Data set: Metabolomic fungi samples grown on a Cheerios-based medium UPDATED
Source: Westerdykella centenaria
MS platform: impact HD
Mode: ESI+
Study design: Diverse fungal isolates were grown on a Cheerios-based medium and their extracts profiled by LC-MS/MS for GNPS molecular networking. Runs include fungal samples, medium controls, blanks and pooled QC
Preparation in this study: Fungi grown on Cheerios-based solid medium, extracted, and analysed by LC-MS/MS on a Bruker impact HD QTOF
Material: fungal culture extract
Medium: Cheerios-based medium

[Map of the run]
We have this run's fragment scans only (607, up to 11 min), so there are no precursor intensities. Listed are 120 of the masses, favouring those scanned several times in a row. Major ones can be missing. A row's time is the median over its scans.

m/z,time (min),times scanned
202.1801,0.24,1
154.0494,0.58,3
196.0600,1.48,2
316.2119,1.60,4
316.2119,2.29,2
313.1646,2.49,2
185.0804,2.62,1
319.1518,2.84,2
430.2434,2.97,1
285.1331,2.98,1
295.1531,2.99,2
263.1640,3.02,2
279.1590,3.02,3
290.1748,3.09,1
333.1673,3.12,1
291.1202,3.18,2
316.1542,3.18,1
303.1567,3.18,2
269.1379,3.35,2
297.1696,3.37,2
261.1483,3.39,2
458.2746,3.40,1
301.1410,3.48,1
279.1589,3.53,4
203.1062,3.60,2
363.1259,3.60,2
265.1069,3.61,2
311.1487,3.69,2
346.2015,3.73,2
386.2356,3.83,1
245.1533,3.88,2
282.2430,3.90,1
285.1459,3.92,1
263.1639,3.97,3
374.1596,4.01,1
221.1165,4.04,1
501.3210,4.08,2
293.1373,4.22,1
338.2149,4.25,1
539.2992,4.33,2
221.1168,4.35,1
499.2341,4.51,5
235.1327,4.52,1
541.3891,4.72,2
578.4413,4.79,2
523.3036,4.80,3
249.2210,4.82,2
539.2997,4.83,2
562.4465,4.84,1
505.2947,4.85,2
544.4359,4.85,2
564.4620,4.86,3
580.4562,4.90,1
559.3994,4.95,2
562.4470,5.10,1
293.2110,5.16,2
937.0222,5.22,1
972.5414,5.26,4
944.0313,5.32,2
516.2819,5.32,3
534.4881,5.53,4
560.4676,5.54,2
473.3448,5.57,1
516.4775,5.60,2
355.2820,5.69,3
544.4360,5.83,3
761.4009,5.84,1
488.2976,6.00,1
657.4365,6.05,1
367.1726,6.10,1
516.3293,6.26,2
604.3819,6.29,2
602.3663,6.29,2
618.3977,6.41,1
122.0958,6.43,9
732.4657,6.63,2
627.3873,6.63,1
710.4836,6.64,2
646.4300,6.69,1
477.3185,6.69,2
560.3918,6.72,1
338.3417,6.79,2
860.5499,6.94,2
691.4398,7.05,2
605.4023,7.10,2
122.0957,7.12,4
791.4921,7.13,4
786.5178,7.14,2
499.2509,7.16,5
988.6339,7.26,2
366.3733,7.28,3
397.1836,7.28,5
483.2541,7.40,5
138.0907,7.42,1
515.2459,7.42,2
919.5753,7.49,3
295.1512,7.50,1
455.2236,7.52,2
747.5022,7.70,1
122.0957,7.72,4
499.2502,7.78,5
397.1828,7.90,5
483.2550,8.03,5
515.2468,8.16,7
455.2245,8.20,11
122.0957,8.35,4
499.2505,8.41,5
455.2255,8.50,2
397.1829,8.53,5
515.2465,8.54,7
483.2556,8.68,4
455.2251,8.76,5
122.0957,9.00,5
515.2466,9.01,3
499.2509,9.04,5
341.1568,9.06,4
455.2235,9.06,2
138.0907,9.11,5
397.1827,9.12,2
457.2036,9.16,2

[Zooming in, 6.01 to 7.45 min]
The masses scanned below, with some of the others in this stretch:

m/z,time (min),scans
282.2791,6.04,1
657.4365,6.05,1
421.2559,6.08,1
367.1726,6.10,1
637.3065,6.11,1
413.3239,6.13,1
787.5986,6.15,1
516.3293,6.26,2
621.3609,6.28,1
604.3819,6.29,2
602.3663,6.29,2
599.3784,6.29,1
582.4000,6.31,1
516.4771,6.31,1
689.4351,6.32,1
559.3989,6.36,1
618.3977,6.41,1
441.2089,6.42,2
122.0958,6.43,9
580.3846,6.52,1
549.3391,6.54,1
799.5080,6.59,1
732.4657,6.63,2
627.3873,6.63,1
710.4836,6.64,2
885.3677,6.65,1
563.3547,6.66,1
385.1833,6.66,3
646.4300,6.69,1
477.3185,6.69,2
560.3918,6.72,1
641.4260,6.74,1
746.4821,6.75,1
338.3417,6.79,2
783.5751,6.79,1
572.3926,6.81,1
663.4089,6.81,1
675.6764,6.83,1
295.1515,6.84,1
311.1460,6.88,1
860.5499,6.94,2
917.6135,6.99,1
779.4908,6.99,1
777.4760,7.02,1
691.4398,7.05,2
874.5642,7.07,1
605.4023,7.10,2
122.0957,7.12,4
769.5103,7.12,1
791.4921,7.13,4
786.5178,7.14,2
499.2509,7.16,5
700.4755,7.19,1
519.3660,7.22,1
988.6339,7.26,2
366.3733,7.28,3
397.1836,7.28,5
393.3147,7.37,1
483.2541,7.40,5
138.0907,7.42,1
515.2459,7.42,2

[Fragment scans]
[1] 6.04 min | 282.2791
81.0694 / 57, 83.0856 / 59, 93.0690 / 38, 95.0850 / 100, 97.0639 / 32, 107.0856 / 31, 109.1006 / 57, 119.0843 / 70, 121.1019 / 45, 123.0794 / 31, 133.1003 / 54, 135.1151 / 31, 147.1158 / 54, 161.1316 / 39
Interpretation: Ion formula probably C18H36NO+. (p = 0.88).
Fragment ions:
  m/z 81.0694 C6H9+
  m/z 83.0856 C6H11+ (loss of C12H25NO)
  m/z 93.0690 C7H9+
  m/z 95.0850 C7H11+ (loss of C11H25NO)
  m/z 97.0639 C6H9O+ (loss of C12H27N)
  m/z 107.0856 C8H11+
  m/z 109.1006 C8H13+ (loss of C10H23NO)
  m/z 119.0843 C9H11+
  m/z 121.1019 C9H13+
  m/z 133.1003 C10H13+
  m/z 147.1158 C11H15+

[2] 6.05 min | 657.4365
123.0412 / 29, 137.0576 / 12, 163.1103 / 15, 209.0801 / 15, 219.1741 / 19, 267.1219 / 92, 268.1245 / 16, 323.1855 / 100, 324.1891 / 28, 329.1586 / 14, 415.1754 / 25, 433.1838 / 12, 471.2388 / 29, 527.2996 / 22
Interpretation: [M+H]+ of C39H60O8; a weak lead is CC(C)(C)c1cc(CCC(=O)OCC(CO)(CO)COC(=O)CCc2cc(C(C)(C)C)c(O)c(C(C)(C)C)c2)cc(C(C)(C)C)c1O or something close to it. (p = 0.50).
Candidates for C39H60O8 [M+H]+, with the chance of each:
  CC(C)(C)c1cc(CCC(=O)OCC(CO)(CO)COC(=O)CCc2cc(C(C)(C)C)c(O)c(C(C)(C)C)c2)cc(C(C)(C)C)c1O (39%)
  CC(C)(C)c1cc(CCC(=O)OCC(C)(COC(=O)CCc2cc(C(C)(C)C)c(O)c(C(C)(C)C)c2)C(O)O)cc(C(C)(C)C)c1O (6%)
  none of these (55%)
Fragment ions:
  m/z 163.1103 C11H15O+
  m/z 209.0801 C11H13O4+
  m/z 219.1741 C15H23O+
  m/z 267.1219 C14H19O5+
  m/z 323.1855 C18H27O5+
  m/z 329.1586 C16H25O7+
  m/z 415.1754 C23H27O7+
  m/z 433.1838 C23H29O8+
  m/z 471.2388 C27H35O7+ (loss of C12H26O)
  m/z 527.2996 C31H43O7+ (loss of C8H18O)

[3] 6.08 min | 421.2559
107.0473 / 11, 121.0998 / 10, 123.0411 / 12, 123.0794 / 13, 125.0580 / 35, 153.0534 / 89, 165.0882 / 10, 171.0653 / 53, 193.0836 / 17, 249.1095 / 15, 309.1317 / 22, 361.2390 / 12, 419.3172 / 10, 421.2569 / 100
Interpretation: Ion formula probably C22H38NaO6+. (p = 0.66).
Fragment ions:
  m/z 107.0473 C5H8NaO+
  m/z 121.0998 C9H13+
  m/z 125.0580 C5H10NaO2+
  m/z 153.0534 C8H9O3+
  m/z 165.0882 C8H14NaO2+
  m/z 171.0653 C8H11O4+
  m/z 193.0836 C9H14NaO3+
  m/z 249.1095 C12H18NaO4+ (loss of C10H20O2)
  m/z 309.1317 C14H22NaO6+ (loss of C8H16)
  m/z 361.2390 C22H33O4+
  m/z 421.2569 precursor

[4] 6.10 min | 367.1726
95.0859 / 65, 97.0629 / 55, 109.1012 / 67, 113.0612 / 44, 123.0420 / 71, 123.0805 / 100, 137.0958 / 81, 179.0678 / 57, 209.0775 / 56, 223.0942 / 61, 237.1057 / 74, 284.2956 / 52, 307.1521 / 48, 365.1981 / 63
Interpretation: Ion formula probably C19H27O7+. A better scan would help confirm this. Much of the strong signal is not assigned to this ion.

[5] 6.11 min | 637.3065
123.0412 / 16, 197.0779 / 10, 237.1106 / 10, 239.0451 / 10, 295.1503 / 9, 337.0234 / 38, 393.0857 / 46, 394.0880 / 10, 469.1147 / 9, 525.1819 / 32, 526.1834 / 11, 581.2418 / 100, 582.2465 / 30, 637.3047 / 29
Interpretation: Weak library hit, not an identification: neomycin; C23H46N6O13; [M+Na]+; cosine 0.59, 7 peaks. Losses from the precursor: C4H8 to 581.2418.

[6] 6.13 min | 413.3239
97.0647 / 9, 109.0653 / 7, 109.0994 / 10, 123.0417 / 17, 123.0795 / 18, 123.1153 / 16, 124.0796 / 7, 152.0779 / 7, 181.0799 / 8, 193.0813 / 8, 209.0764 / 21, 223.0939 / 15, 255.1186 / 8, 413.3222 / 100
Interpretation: Low-mass fragments fit 109.0653 C7H9O+.

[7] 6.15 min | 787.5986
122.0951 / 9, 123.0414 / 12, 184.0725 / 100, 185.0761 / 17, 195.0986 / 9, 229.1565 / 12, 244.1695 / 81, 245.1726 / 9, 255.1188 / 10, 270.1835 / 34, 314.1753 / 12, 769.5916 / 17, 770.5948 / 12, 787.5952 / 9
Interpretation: Ion formula probably C43H84N2O8P+.
Fragment ions:
  m/z 122.0951 C8H12N+
  m/z 184.0725 C5H15NO4P+
  m/z 195.0986 C6H15N2O5+
  m/z 229.1565 C16H21O+
  m/z 244.1695 C16H22NO+
  m/z 314.1753 C19H24NO3+
  m/z 770.5948 C43H83N2O7P+•
  m/z 787.5952 precursor

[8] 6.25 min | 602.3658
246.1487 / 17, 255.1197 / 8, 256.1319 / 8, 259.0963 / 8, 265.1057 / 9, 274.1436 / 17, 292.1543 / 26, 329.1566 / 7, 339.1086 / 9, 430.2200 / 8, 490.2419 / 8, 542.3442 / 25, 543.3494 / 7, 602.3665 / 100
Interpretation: Ion formula probably C32H53NNaO8+. (p = 0.63).
Fragment ions:
  m/z 246.1487 C15H20NO2+
  m/z 255.1197 C11H20NaO5+
  m/z 259.0963 C15H15O4+
  m/z 274.1436 C16H20NO3+
  m/z 292.1543 C16H22NO4+
  m/z 339.1086 C16H19O8+
  m/z 430.2200 C22H33NNaO6+ (loss of C10H20O2)
  m/z 490.2419 C24H37NNaO8+ (loss of C8H16)
  m/z 542.3442 C30H49NNaO6+ (loss of C2H4O2)
  m/z 602.3665 precursor

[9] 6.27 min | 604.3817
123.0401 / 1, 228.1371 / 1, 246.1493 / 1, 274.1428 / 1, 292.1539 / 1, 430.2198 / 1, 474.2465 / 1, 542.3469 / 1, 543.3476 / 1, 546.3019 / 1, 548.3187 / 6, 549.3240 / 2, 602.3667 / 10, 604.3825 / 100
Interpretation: Tentative formulas, best first: C32H55NNaO8+, score 0.11. Losses from the precursor: C4H8 to 548.3187.

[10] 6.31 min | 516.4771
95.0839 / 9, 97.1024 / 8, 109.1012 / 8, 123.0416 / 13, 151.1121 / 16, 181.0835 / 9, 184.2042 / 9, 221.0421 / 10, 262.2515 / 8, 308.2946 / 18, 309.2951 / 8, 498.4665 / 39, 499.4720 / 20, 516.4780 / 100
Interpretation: Ion formula probably C34H62NO2+. (p = 0.84).
Fragment ions:
  m/z 109.1012 C8H13+
  m/z 151.1121 C10H15O+
  m/z 184.2042 C12H26N+
  m/z 262.2515 C18H32N+
  m/z 308.2946 C20H38NO+
  m/z 498.4665 C34H60NO+ (loss of H2O)
  m/z 499.4720 C34H61NO+•
  m/z 516.4780 precursor

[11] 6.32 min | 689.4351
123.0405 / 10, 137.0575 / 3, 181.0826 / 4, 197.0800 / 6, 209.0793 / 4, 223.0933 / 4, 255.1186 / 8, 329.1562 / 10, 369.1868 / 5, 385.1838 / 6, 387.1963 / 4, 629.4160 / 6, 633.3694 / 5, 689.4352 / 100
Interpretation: Tentative formulas, best first: C34H67NaO10P+, score 0.23. Losses from the precursor: C4H8 to 633.3694, C2H4O2 to 629.4160.

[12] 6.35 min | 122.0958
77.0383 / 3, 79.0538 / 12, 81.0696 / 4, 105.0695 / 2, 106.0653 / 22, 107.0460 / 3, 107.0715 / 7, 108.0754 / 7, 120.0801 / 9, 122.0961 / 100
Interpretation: Ion C8H12N+, likely [M+H]+ of C8H11N; structure open. (p = 0.87).
Candidates for C8H11N [M+H]+, with the chance of each:
  2,4,6-Trimethylpyridine, Cc1cc(C)nc(C)c1 (21%)
  3,5-Xylidine, Cc1cc(C)cc(N)c1 (4%)
  2,3-Xylidine, Cc1cccc(N)c1C (3%)
  2,4-Dimethylaniline, Cc1ccc(N)c(C)c1 (3%)
  none of these (69%)
Fragment ions:
  m/z 77.0383 C6H5+ (loss of C2H7N)
  m/z 79.0538 C6H7+ (loss of C2H5N)
  m/z 81.0696 C6H9+ (loss of C2H3N)
  m/z 105.0695 C8H9+ (loss of NH3)
  m/z 106.0653 C7H8N+ (loss of CH4)
  m/z 122.0961 precursor

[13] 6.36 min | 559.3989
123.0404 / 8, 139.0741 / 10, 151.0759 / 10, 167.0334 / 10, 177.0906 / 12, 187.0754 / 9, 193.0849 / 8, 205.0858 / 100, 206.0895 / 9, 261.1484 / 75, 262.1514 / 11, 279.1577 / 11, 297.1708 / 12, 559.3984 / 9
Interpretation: Ion formula probably C34H55O6+. (p = 0.58).
Candidates for C34H54O6 [M+H]+, with the chance of each:
  ergosterol glucoside, CC(C)C(C)C=CC(C)C1CCC2C3=CC=C4CC(OC5OC(CO)C(O)C(O)C5O)CCC4(C)C3CCC21C (14%)
  none of these (86%)
Fragment ions:
  m/z 139.0741 C8H11O2+
  m/z 151.0759 C9H11O2+
  m/z 167.0334 C8H7O4+
  m/z 177.0906 C11H13O2+
  m/z 187.0754 C12H11O2+
  m/z 193.0849 C11H13O3+
  m/z 205.0858 C12H13O3+
  m/z 261.1484 C16H21O3+
  m/z 279.1577 C16H23O4+
  m/z 297.1708 C16H25O5+
  m/z 559.3984 precursor

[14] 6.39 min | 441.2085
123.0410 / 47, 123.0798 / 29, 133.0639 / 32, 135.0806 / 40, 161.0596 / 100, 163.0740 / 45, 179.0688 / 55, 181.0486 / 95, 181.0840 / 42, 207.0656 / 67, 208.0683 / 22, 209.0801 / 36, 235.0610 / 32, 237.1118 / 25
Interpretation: Ion C20H34NaO9+, likely [M+Na]+ of C20H34O9; structure open. A better scan would help confirm this. (p = 0.78).
Fragment ions:
  m/z 133.0639 C9H9O+
  m/z 135.0806 C9H11O+
  m/z 161.0596 C10H9O2+
  m/z 163.0740 C10H11O2+
  m/z 181.0486 C9H9O4+
  m/z 181.0840 C8H14NaO3+
  m/z 207.0656 C11H11O4+
  m/z 209.0801 C11H13O4+
  m/z 235.0610 C12H11O5+
  m/z 237.1118 C13H17O4+

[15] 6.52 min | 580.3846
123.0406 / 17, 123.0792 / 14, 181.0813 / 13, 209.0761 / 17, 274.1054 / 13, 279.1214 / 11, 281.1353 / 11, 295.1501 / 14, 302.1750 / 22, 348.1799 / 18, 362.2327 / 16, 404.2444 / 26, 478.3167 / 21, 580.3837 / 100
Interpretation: No confident match or formula.

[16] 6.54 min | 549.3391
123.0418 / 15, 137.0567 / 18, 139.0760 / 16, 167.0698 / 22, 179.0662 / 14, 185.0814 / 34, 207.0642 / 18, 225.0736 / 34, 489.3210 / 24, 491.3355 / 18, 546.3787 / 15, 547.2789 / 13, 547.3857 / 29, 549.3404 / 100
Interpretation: No confident match or formula.

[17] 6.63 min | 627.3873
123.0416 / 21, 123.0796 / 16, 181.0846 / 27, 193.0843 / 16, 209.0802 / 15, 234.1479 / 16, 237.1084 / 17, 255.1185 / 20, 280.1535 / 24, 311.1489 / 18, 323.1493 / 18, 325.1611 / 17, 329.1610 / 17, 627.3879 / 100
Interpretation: Ion formula probably C35H56NaO8+. (p = 0.53).
Fragment ions:
  m/z 181.0846 C10H13O3+
  m/z 209.0802 C11H13O4+
  m/z 237.1084 C11H18NaO4+
  m/z 255.1185 C11H20NaO5+
  m/z 311.1489 C16H23O6+
  m/z 323.1493 C17H23O6+
  m/z 325.1611 C15H26NaO6+
  m/z 329.1610 C16H25O7+
  m/z 627.3879 precursor

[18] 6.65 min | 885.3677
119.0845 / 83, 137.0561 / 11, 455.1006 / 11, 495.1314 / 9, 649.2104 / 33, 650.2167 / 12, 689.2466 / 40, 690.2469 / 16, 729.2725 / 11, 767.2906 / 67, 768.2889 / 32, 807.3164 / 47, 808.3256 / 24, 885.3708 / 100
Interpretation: Tentatively CC(C)(c1ccccc1)c1ccc(OP2(=O)OCC3(CO2)COP(=O)(Oc2ccc(C(C)(C)c4ccccc4)cc2C(C)(C)c2ccccc2)OC3)c(C(C)(C)c2ccccc2)c1 (C53H58O8P2, [M+H]+). (p = 0.52).
Candidates for C53H58O8P2 [M+H]+, with the chance of each:
  CC(C)(c1ccccc1)c1ccc(OP2(=O)OCC3(CO2)COP(=O)(Oc2ccc(C(C)(C)c4ccccc4)cc2C(C)(C)c2ccccc2)OC3)c(C(C)(C)c2ccccc2)c1 (52%)
  none of these (48%)
Fragment ions:
  m/z 119.0845 C9H11+
  m/z 729.2725 C41H47O8P2+ (loss of C12H12)
  m/z 807.3164 C47H53O8P2+ (loss of C6H6)
  m/z 808.3256 C47H54O8P2+•
  m/z 885.3708 precursor

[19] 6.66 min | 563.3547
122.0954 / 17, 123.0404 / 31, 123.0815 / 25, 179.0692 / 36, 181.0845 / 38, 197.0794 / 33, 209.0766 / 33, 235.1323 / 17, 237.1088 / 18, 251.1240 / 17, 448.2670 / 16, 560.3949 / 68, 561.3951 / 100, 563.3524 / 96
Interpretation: Ion formula probably C30H52NaO8+. A better scan would help confirm this. (p = 0.69).
Fragment ions:
  m/z 179.0692 C10H11O3+
  m/z 209.0766 C9H14NaO4+
  m/z 235.1323 C14H19O3+
  m/z 237.1088 C11H18NaO4+
  m/z 251.1240 C12H20NaO4+
  m/z 563.3524 precursor

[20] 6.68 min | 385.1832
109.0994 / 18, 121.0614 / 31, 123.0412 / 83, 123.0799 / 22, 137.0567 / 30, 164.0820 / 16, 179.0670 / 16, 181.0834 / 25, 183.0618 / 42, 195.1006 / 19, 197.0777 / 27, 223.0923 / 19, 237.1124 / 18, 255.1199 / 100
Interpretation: Ion formula probably C17H30NaO8+. (p = 0.60).
Fragment ions:
  m/z 121.0614 C6H10NaO+
  m/z 164.0820 C10H12O2+•
  m/z 179.0670 C8H12NaO3+
  m/z 181.0834 C8H14NaO3+
  m/z 183.0618 C7H12NaO4+
  m/z 195.1006 C11H15O3+
  m/z 197.0777 C8H14NaO4+ (loss of C9H16O4)
  m/z 223.0923 C10H16NaO4+ (loss of C7H14O4)
  m/z 255.1199 C11H20NaO5+ (loss of C6H10O3)

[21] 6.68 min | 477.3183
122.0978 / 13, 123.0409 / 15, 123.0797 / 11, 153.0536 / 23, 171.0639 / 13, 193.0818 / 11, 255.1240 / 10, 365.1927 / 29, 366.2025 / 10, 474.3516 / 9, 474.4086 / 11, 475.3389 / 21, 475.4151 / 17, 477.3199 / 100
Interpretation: Ion C26H46NaO6+, likely [M+Na]+ of C26H46O6; structure open. A better scan would help confirm this. (p = 0.84).
Fragment ions:
  m/z 153.0536 C8H9O3+
  m/z 171.0639 C8H11O4+
  m/z 193.0818 C9H14NaO3+
  m/z 255.1240 C13H19O5+
  m/z 365.1927 C18H30NaO6+ (loss of C8H16)
  m/z 477.3199 precursor

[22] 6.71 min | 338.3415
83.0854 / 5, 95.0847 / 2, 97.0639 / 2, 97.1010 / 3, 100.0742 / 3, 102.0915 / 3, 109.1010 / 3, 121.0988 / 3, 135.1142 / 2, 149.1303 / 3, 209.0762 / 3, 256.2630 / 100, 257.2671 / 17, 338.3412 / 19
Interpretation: Likely N-cyclohexylhexadecanamide, CCCCCCCCCCCCCCCC(=O)NC1CCCCC1 or a close isomer (C22H43NO, [M+H]+). (p = 0.72).
Fragment ions:
  m/z 83.0854 C6H11+
  m/z 256.2630 C16H34NO+ (loss of C6H10)
  m/z 338.3412 precursor

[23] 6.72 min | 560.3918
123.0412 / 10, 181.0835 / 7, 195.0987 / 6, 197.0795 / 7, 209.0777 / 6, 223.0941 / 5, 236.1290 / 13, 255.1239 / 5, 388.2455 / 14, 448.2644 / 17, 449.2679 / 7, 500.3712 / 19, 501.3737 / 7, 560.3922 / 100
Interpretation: Ion formula probably C31H55NNaO6+. A better scan would help confirm this. (p = 0.72).
Fragment ions:
  m/z 181.0835 C8H14NaO3+
  m/z 195.0987 C9H16NaO3+
  m/z 209.0777 C9H14NaO4+
  m/z 223.0941 C10H16NaO4+
  m/z 236.1290 C13H18NO3+
  m/z 255.1239 C13H19O5+
  m/z 388.2455 C21H35NNaO4+ (loss of C10H20O2)
  m/z 448.2644 C23H39NNaO6+ (loss of C8H16)
  m/z 560.3922 precursor

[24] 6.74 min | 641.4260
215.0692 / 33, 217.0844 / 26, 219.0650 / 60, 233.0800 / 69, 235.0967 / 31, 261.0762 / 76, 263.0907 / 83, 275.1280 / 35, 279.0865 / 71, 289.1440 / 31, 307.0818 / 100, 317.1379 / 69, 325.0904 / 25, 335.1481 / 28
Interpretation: Ion formula probably C35H61O10+. Another ion of the same compound would help confirm this. (p = 0.58).
Fragment ions:
  m/z 215.0692 C13H11O3+
  m/z 217.0844 C13H13O3+
  m/z 219.0650 C12H11O4+
  m/z 233.0800 C13H13O4+
  m/z 235.0967 C13H15O4+
  m/z 261.0762 C14H13O5+
  m/z 263.0907 C14H15O5+
  m/z 275.1280 C16H19O4+
  m/z 279.0865 C14H15O6+
  m/z 289.1440 C17H21O4+
  m/z 307.0818 C15H15O7+
  m/z 317.1379 C18H21O5+
  m/z 325.0904 C15H17O8+
  m/z 335.1481 C18H23O6+

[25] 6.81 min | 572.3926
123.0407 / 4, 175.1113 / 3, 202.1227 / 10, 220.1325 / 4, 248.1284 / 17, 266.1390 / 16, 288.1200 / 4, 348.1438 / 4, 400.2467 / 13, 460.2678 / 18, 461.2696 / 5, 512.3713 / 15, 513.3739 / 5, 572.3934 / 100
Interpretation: Losses from the precursor: C2H4O2 to 512.3713.

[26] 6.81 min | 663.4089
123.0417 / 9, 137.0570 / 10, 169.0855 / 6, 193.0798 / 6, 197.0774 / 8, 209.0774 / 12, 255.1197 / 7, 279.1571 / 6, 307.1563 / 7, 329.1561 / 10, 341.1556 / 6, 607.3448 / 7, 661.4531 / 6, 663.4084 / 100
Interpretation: Ion C35H60NaO10+, likely [M+Na]+ of C35H60O10; structure open. A better scan would help confirm this. (p = 0.72).
Fragment ions:
  m/z 169.0855 C9H13O3+
  m/z 197.0774 C8H14NaO4+
  m/z 209.0774 C9H14NaO4+
  m/z 255.1197 C11H20NaO5+
  m/z 329.1561 C14H26NaO7+
  m/z 341.1556 C15H26NaO7+
  m/z 607.3448 C31H52NaO10+ (loss of C4H8)
  m/z 663.4084 precursor

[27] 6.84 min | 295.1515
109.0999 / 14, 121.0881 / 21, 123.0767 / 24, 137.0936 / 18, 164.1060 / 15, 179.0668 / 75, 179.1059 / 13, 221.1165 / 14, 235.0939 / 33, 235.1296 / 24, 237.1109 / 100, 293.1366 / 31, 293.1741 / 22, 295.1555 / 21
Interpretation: Ion formula probably C14H24NaO5+. A better scan would help confirm this. (p = 0.76).
Candidates for C14H24O5 [M+Na]+, with the chance of each:
  1,2-bis[(4S)-2,2-dimethyl-1,3-dioxolan-4-yl]but-3-en-2-ol, C=CC(O)(CC1COC(C)(C)O1)C1COC(C)(C)O1 (12%)
  none of these (88%)
Fragment ions:
  m/z 109.0999 C8H13+ (loss of C6H11NaO5)
  m/z 137.0936 C7H14NaO+ (loss of C7H10O4)
  m/z 179.0668 C8H12NaO3+ (loss of C6H12O2)
  m/z 179.1059 C11H15O2+
  m/z 221.1165 C13H17O3+
  m/z 235.0939 C11H16NaO4+ (loss of C3H8O)
  m/z 235.1296 C12H20NaO3+ (loss of C2H4O2)

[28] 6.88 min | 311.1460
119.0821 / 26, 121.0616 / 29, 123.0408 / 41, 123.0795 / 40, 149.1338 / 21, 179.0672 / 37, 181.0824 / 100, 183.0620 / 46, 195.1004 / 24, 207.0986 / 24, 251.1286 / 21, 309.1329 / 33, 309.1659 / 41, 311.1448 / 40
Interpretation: Ion formula probably C14H24NaO6+. A better scan would help confirm this. (p = 0.81).
Fragment ions:
  m/z 121.0616 C6H10NaO+ (loss of C8H14O5)
  m/z 179.0672 C8H12NaO3+ (loss of C6H12O3)
  m/z 181.0824 C8H14NaO3+ (loss of C6H10O3)
  m/z 183.0620 C7H12NaO4+ (loss of C7H12O2)
  m/z 195.1004 C11H15O3+
  m/z 207.0986 C10H16NaO3+ (loss of C4H8O3)
  m/z 251.1286 C14H19O4+
  m/z 311.1448 precursor

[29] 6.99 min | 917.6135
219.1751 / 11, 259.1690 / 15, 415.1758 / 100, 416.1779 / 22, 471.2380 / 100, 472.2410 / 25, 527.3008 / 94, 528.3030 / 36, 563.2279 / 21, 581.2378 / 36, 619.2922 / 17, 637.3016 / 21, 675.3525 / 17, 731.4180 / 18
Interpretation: Tentatively CC(C)(C)c1cc(CCC(=O)OCC(CO)(COC(=O)CCc2cc(C(C)(C)C)c(O)c(C(C)(C)C)c2)COC(=O)CCc2cc(C(C)(C)C)c(O)c(C(C)(C)C)c2)cc(C(C)(C)C)c1O (C56H84O10, [M+H]+). A better scan would help confirm this. (p = 0.68).
Candidates for C56H84O10 [M+H]+, with the chance of each:
  CC(C)(C)c1cc(CCC(=O)OCC(CO)(COC(=O)CCc2cc(C(C)(C)C)c(O)c(C(C)(C)C)c2)COC(=O)CCc2cc(C(C)(C)C)c(O)c(C(C)(C)C)c2)cc(C(C)(C)C)c1O (68%)
  none of these (32%)
Fragment ions:
  m/z 219.1751 C15H23O+
  m/z 259.1690 C17H23O2+
  m/z 415.1758 C23H27O7+
  m/z 471.2380 C27H35O7+
  m/z 527.3008 C31H43O7+
  m/z 563.2279 C32H35O9+
  m/z 581.2378 C32H37O10+
  m/z 619.2922 C36H43O9+
  m/z 637.3016 C36H45O10+
  m/z 675.3525 C40H51O9+
  m/z 731.4180 C44H59O9+ (loss of C12H26O)

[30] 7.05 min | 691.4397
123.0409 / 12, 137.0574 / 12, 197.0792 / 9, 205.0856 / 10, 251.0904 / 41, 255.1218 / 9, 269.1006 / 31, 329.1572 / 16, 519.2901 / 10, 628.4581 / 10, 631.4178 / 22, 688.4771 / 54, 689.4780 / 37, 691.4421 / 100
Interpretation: Ion C37H64NaO10+, likely [M+Na]+ of C37H64O10; structure open. (p = 0.74).
Fragment ions:
  m/z 205.0856 C12H13O3+
  m/z 251.0904 C13H15O5+
  m/z 255.1218 C13H19O5+
  m/z 519.2901 C27H44NaO8+ (loss of C10H20O2)
  m/z 691.4421 precursor

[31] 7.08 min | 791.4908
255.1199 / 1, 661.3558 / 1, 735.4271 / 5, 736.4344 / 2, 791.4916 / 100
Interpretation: Ion formula probably C42H72NaO12+. A better scan would help confirm this. (p = 0.72).
Fragment ions:
  m/z 255.1199 C11H20NaO5+
  m/z 661.3558 C34H54NaO11+ (loss of C8H18O)
  m/z 735.4271 C38H64NaO12+ (loss of C4H8)
  m/z 736.4344 C38H65NaO12+•
  m/z 791.4916 precursor

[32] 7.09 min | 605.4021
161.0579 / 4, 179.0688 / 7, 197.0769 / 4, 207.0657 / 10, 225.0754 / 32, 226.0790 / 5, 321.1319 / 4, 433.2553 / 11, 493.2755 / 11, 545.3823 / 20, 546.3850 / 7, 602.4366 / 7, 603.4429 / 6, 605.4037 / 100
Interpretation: Ion formula probably C33H58NaO8+. (p = 0.67).
Fragment ions:
  m/z 161.0579 C8H10NaO2+
  m/z 197.0769 C8H14NaO4+
  m/z 207.0657 C11H11O4+
  m/z 225.0754 C11H13O5+
  m/z 433.2553 C23H38NaO6+ (loss of C10H20O2)
  m/z 493.2755 C25H42NaO8+ (loss of C8H16)
  m/z 605.4037 precursor

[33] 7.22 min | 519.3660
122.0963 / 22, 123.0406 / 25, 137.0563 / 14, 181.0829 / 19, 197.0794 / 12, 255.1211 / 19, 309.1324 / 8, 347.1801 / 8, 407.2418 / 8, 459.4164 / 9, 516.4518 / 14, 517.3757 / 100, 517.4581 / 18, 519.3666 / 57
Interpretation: Low-mass fragments fit 122.0963 C8H12N+.

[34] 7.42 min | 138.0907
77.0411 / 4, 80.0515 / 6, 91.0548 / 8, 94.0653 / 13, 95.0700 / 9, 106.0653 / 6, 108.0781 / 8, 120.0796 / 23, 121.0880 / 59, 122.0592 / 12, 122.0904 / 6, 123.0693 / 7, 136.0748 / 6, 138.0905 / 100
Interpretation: Ion C8H12NO+, likely [M+H]+ of C8H11NO; structure open. (p = 0.89).
Fragment ions:
  m/z 91.0548 C7H7+ (loss of CH5NO)
  m/z 94.0653 C6H8N+ (loss of C2H4O)
  m/z 106.0653 C7H8N+ (loss of CH4O)
  m/z 120.0796 C8H10N+ (loss of H2O)
  m/z 121.0880 C8H11N+•
  m/z 122.0592 C7H8NO+ (loss of CH4)
  m/z 138.0905 precursor

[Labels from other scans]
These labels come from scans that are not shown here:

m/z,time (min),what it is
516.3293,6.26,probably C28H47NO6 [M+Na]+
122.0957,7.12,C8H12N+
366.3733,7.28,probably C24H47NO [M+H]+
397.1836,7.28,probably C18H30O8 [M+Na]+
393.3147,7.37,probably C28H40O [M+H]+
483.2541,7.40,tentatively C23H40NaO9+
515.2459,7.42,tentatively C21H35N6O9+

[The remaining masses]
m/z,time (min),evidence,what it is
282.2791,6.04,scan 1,tentatively C18H36NO+
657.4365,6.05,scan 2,"tentatively CC(C)(C)c1cc(CCC(=O)OCC(CO)(CO)COC(=O)CCc2cc(C(C)(C)C)c(O)c(C(C)(C)C)c2)cc(C(C)(C)C)c1O or an isomer, C39H60O8 [M+H]+, usually a lab contaminant"
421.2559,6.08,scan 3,tentatively C22H38NaO6+
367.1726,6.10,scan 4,tentatively C19H27O7+ (the spectrum may be mixed)
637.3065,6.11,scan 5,not assigned
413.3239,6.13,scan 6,not assigned
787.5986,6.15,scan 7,tentatively C43H84N2O8P+
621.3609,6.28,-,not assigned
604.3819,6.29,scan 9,not assigned
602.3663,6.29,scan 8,tentatively C32H53NNaO8+
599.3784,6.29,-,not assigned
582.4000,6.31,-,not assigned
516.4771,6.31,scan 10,tentatively C34H62NO2+
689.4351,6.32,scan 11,not assigned
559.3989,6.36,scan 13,tentatively C34H55O6+
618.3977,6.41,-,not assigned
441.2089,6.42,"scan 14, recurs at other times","probably C20H34O9 [M+Na]+ (perhaps background, or a peak's tail)"
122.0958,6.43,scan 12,probably C8H11N [M+H]+
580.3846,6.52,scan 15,not assigned
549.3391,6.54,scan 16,not assigned
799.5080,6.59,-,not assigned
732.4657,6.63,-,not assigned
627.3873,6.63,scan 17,tentatively C35H56NaO8+
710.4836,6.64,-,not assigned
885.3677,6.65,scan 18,"tentatively CC(C)(c1ccccc1)c1ccc(OP2(=O)OCC3(CO2)COP(=O)(Oc2ccc(C(C)(C)c4ccccc4)cc2C(C)(C)c2ccccc2)OC3)c(C(C)(C)c2ccccc2)c1, C53H58O8P2 [M+H]+, usually a lab contaminant"
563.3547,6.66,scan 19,tentatively C30H52NaO8+
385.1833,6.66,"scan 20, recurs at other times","tentatively C17H30NaO8+ (perhaps background, or a peak's tail)"
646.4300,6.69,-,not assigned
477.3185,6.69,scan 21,probably C26H46O6 [M+Na]+
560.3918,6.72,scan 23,tentatively C31H55NNaO6+
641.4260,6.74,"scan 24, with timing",probably [M+H]+ of the molecule that gives 663.4089 (C35H60O10)
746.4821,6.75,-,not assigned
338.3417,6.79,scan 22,"likely N-cyclohexylhexadecanamide or an isomer, C22H43NO [M+H]+, usually a lab contaminant"
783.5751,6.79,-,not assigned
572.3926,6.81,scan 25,not assigned
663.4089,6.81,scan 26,probably C35H60O10 [M+Na]+
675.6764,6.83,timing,"probably [2M+H]+ of the molecule that gives 338.3417 (likely N-cyclohexylhexadecanamide or an isomer), usually a lab contaminant"
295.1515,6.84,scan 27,tentatively C14H24NaO5+
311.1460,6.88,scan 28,tentatively C14H24NaO6+
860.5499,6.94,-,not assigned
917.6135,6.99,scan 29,"tentatively CC(C)(C)c1cc(CCC(=O)OCC(CO)(COC(=O)CCc2cc(C(C)(C)C)c(O)c(C(C)(C)C)c2)COC(=O)CCc2cc(C(C)(C)C)c(O)c(C(C)(C)C)c2)cc(C(C)(C)C)c1O, C56H84O10 [M+H]+, usually a lab contaminant"
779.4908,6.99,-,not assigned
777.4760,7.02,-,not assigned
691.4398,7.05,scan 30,probably C37H64O10 [M+Na]+
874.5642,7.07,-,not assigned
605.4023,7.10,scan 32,tentatively C33H58NaO8+
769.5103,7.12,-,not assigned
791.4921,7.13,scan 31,tentatively C42H72NaO12+
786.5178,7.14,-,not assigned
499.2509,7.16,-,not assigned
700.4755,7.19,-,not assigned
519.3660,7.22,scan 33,not assigned
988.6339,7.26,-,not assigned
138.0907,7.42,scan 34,probably C8H11NO [M+H]+

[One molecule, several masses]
- At 6.79 min, 2 masses probably come from one molecule, likely N-cyclohexylhexadecanamide or an isomer (C22H43NO), usually a lab contaminant: 338.3417 [M+H]+ and 675.6764 [2M+H]+.
- At 6.81 min, 2 masses probably come from one molecule, C35H60O10: 663.4089 [M+Na]+ and 641.4260 [M+H]+.